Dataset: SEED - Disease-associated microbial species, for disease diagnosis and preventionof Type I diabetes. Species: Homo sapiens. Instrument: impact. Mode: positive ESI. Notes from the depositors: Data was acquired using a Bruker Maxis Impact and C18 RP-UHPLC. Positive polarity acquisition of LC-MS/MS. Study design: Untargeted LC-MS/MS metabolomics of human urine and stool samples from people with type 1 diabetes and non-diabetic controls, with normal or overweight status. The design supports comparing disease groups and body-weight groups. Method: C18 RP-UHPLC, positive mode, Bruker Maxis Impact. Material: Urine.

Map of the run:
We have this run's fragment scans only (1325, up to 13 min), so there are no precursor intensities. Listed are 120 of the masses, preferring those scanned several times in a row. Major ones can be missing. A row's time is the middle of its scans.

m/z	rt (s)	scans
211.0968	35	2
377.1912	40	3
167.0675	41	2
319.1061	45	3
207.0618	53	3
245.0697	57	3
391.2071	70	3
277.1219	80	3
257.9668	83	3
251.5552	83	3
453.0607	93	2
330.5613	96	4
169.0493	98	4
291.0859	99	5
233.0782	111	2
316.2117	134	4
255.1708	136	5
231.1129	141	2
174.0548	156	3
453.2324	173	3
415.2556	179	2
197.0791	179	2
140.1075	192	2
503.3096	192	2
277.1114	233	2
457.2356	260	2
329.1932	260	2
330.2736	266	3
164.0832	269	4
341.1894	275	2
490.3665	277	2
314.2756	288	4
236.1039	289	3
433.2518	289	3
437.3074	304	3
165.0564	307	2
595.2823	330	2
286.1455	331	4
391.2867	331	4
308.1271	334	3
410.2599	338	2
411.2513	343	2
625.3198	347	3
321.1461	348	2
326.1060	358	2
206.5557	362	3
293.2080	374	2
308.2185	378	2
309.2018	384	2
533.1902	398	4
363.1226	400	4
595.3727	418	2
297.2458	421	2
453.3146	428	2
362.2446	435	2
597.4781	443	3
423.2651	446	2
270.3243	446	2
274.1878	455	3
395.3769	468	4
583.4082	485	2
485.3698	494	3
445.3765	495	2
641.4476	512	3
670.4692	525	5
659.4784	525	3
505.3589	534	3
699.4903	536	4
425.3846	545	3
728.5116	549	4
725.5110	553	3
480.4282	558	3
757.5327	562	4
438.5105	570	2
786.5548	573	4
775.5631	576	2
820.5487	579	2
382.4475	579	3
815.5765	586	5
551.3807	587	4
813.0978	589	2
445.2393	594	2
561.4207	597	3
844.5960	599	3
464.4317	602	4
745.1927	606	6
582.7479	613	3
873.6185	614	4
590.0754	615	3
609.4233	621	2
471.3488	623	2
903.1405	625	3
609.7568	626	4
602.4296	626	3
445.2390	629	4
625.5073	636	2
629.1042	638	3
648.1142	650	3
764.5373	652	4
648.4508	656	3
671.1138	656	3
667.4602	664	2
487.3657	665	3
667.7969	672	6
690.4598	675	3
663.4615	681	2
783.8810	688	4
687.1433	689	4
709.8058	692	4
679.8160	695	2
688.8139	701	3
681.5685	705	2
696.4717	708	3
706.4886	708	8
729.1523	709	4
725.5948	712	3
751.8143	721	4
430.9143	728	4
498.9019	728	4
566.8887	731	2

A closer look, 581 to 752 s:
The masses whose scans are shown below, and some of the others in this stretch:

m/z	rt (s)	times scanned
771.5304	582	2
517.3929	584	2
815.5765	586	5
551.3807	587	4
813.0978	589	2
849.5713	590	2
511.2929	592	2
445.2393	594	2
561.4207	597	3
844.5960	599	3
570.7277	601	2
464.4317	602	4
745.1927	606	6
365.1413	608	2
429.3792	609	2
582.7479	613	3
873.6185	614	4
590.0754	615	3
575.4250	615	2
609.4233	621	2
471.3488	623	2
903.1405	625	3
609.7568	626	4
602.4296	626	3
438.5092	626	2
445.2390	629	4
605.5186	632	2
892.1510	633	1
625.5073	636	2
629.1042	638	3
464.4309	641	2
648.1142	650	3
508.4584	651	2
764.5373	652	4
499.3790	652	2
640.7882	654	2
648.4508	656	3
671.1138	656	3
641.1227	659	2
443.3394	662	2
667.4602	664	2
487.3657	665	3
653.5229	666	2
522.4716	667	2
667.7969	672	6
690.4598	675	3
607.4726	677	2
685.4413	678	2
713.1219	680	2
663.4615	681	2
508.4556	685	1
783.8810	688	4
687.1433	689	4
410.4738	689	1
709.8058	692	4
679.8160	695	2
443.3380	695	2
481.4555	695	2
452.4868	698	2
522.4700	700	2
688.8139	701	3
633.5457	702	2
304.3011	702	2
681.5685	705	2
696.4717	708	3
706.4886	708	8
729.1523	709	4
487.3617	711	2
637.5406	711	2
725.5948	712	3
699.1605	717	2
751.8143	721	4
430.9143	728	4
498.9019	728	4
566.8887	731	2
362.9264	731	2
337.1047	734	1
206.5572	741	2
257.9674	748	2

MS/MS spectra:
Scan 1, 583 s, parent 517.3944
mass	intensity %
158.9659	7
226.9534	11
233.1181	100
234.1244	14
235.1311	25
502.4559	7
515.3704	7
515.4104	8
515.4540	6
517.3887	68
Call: C30H54NaO5+; most likely C30H54O5 as [M+Na]+. No structure assigned. This scan alone may not settle the call. Estimated probability 0.72.
Assigned peaks:
  233.1181 = C14H17O3+
  517.3887 = precursor

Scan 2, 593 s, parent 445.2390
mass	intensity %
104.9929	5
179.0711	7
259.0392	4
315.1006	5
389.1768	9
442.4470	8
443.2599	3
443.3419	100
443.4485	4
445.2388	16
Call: Tentative composition C20H39NaO7P+. This scan alone may not settle the call. Much of the strong signal is not assigned to this ion.

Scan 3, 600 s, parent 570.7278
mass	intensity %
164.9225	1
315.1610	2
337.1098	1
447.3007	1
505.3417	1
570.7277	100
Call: Reads as inorganic or metal-containing ion. This scan alone may not settle the call. Estimated probability 0.64.

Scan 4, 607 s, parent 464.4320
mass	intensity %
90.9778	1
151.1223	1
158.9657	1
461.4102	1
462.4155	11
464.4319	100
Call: No annotation.

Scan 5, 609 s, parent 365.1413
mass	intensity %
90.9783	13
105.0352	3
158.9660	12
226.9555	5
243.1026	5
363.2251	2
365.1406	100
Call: Tentative composition C20H22NaO5+. This scan alone may not settle the call. Estimated probability 0.70.
Assigned peaks:
  90.9783 = C3NaO2+
  105.0352 = C7H5O+
  243.1026 = C15H15O3+
  365.1406 = precursor

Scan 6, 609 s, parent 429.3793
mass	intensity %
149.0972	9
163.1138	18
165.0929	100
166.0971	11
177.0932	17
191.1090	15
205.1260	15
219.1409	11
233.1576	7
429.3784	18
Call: The ion is C29H49O2+. Estimated probability 0.98. Class: Prenol lipids.
Assigned peaks:
  149.0972 = C10H13O+
  163.1138 = C11H15O+
  165.0929 = C10H13O2+
  177.0932 = C11H13O2+
  191.1090 = C12H15O2+
Possible structures for C29H48O2 [M+H]+ (probability):
  Cc1c(C)c2c(c(C)c1O)CCC(C)(C=CCC(C)CCCC(C)CCCC(C)C)O2: 26%
  something else: 74%

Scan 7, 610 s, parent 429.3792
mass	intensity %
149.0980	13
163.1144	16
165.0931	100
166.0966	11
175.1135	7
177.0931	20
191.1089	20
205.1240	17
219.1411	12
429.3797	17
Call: Tentative composition C29H49O2+. Estimated probability 0.85. Class: Prenol lipids. This scan alone may not settle the call.
Assigned peaks:
  149.0980 = C10H13O+
  165.0931 = C10H13O2+
  175.1135 = C12H15O+
  177.0931 = C11H13O2+
  191.1089 = C12H15O2+
  205.1240 = C13H17O2+
Possible structures (probability):
  Cc1c(C)c2c(c(C)c1O)CCC(C)(C=CCC(C)CCCC(C)CCCC(C)C)O2 as [M+H]+: 11%
  Cc1c(C)c2c(c(C)c1O)CCC(C)(CCCC(C)CCCC(C)CCCC(C)(C)O)O2 as [M+H-H2O]+: 6%
  13-hydroxy-alpha-tocopherol, Cc1c(C)c2c(c(C)c1O)CCC(C)(CCCC(C)CCCC(C)CCCC(C)CO)O2 as [M+H-H2O]+: 3%
  something else: 80%

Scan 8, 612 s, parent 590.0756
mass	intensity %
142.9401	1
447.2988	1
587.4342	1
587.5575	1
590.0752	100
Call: Reads as inorganic or metal-containing ion. This scan alone may not settle the call. Estimated probability 0.78.

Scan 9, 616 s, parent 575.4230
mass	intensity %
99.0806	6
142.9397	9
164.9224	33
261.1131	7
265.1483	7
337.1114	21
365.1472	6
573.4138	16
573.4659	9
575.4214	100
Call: No annotation.

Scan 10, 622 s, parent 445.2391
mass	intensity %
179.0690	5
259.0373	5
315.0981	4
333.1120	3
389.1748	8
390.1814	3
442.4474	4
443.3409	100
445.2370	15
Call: Tentative composition C20H39NaO7P+. Much of the strong signal is not assigned to this ion.

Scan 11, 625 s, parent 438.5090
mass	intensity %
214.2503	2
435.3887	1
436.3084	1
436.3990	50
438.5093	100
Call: Tentative composition C30H64N+. This scan alone may not settle the call.

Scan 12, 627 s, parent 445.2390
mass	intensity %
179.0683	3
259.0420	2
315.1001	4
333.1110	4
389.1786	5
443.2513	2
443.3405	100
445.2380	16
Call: Tentative composition C20H39NaO7P+. This scan alone may not settle the call. Much of the strong signal is not assigned to this ion.

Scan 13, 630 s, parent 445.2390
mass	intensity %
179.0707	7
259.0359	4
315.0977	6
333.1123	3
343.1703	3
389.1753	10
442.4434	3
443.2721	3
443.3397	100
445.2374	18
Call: Tentative composition C20H39NaO7P+. This scan alone may not settle the call. Much of the strong signal is not assigned to this ion.

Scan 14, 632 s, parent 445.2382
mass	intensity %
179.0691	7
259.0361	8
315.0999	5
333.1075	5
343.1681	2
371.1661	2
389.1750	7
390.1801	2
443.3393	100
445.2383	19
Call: Tentative composition C20H39NaO7P+. This scan alone may not settle the call. Much of the strong signal is not assigned to this ion.

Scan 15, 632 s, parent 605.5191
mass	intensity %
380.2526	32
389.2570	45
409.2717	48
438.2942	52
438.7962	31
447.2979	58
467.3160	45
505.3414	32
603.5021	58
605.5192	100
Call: Tentative composition C36H70NaO5+. Another ion of the same compound would help confirm this. Much of the strong signal is not assigned to this ion.

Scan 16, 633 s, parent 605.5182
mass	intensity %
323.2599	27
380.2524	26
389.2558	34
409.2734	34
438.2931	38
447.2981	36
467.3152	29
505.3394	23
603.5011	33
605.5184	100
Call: Tentative composition C36H70NaO5+. Another ion of the same compound would help confirm this. Much of the strong signal is not assigned to this ion.

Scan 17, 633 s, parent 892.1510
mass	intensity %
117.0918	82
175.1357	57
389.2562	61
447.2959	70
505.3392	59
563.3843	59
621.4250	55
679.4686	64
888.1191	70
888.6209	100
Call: Not annotated.

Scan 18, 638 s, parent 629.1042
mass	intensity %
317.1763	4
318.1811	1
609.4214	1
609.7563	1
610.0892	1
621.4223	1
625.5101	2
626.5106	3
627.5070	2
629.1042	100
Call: Reads as inorganic or metal-containing ion. This scan alone may not settle the call. Estimated probability 0.74.

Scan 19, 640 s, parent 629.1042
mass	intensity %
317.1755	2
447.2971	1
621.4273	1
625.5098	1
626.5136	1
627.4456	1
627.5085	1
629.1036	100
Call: Reads as inorganic or metal-containing ion. This scan alone may not settle the call. Estimated probability 0.76.

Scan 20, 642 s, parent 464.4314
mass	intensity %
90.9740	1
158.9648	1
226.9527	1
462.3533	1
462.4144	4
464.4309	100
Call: Candidate ion formulas, none certain: C33H54N+, score 0.13.

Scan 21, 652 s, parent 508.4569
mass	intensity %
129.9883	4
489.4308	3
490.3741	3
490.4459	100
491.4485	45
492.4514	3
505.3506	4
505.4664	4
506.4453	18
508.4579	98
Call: Mass differences fit H2O to 490.4459. Candidate ion formulas, none certain: C35H58NO+, score 0.62; C32H62NOS+, score 0.21. Top candidate: [M+H]+ of C35H57NO.

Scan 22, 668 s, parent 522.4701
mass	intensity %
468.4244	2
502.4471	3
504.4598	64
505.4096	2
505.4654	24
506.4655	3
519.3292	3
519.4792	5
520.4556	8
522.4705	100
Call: Mass differences fit H2O to 504.4598. Candidate ion formulas, none certain: C36H60NO+, score 0.86. Top candidate: [M+H]+ of C36H59NO.

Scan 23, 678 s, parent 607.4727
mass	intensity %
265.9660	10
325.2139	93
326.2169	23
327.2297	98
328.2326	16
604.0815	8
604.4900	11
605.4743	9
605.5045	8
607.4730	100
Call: Candidate ion formulas, none certain: C32H67N2O6S+, score 0.10.

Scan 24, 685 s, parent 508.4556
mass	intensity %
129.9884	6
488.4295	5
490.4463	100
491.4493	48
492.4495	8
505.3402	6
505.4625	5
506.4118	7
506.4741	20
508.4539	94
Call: Mass differences fit H2O to 490.4463. Candidate ion formulas, none certain: C35H58NO+, score 0.76; C32H62NOS+, score 0.09. Top candidate: [M+H]+ of C35H57NO.

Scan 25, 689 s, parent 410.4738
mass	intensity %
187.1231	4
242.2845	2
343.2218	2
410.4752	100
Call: Tentative composition C28H60N+.

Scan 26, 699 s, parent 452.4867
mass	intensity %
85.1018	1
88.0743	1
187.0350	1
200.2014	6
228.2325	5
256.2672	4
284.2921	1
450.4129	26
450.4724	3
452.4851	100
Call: Tentative composition C30H62NO+. This scan alone may not settle the call.

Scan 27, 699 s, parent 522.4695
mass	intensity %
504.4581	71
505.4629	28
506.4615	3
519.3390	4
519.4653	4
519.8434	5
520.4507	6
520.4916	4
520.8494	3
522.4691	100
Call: Mass differences fit H2O to 504.4581. Candidate ion formulas, none certain: C29H65NO4P+, score 0.89.

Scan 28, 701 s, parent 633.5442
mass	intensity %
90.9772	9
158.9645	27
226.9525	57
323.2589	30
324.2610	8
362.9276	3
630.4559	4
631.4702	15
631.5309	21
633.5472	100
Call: Reads as inorganic or metal-containing ion. Estimated probability 0.80.

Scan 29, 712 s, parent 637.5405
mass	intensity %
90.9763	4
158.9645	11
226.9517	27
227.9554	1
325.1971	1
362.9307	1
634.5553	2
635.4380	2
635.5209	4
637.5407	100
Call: Reads as inorganic or metal-containing ion. Estimated probability 0.80.

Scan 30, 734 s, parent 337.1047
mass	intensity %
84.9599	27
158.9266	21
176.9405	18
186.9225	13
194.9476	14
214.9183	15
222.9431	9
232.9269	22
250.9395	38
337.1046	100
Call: Tentative composition C18H18NaO5+. Another ion of the same compound would help confirm this. Much of the strong signal is not assigned to this ion.

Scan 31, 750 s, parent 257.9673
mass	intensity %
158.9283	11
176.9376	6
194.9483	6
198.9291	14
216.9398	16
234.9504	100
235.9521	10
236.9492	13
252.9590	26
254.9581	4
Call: Reads as inorganic or metal-containing ion. Estimated probability 0.80.

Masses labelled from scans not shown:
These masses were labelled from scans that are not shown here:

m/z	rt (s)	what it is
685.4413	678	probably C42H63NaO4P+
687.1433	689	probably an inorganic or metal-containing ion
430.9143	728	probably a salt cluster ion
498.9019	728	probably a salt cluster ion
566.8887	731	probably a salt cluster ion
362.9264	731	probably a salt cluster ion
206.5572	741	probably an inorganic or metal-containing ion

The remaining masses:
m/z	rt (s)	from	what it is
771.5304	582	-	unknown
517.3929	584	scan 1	probably C30H54O5 [M+Na]+
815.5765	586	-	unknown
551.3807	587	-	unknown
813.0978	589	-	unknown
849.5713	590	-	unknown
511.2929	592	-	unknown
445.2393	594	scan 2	tentatively C20H39NaO7P+ (the spectrum may be mixed)
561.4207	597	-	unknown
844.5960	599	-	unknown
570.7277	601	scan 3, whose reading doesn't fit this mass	unknown
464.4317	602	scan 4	unknown
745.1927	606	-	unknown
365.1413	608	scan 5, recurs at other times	tentatively C20H22NaO5+ (perhaps background, or a peak's tail)
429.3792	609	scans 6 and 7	C29H49O2+
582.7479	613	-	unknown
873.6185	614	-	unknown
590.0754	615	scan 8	probably an inorganic or metal-containing ion
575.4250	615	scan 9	unknown
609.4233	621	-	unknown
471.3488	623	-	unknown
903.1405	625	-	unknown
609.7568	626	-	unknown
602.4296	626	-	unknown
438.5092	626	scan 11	tentatively C30H64N+
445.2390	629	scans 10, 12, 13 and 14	tentatively C20H39NaO7P+ (the spectrum may be mixed)
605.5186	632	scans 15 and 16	tentatively C36H70NaO5+ (the spectrum may be mixed)
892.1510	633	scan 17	unknown
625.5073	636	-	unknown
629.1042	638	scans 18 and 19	probably an inorganic or metal-containing ion
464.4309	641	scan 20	unknown
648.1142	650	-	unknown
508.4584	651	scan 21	unknown
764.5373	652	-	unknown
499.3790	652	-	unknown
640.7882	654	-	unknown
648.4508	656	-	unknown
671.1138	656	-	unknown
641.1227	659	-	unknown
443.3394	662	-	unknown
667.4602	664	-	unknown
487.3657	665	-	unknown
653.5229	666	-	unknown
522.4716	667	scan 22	unknown
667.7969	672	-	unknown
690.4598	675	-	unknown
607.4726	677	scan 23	unknown
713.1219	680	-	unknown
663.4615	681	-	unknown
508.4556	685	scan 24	unknown
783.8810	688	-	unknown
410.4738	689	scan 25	tentatively C28H60N+
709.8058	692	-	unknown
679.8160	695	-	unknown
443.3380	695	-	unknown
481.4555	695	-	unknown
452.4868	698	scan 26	tentatively C30H62NO+
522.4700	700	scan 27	unknown
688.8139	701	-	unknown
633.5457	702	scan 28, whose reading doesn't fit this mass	unknown
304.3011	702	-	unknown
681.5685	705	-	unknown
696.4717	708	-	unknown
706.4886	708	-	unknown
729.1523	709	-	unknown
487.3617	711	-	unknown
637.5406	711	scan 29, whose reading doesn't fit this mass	unknown
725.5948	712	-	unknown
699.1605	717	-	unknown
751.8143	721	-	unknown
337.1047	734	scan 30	tentatively C18H18NaO5+ (the spectrum may be mixed)
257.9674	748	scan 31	probably an inorganic or metal-containing ion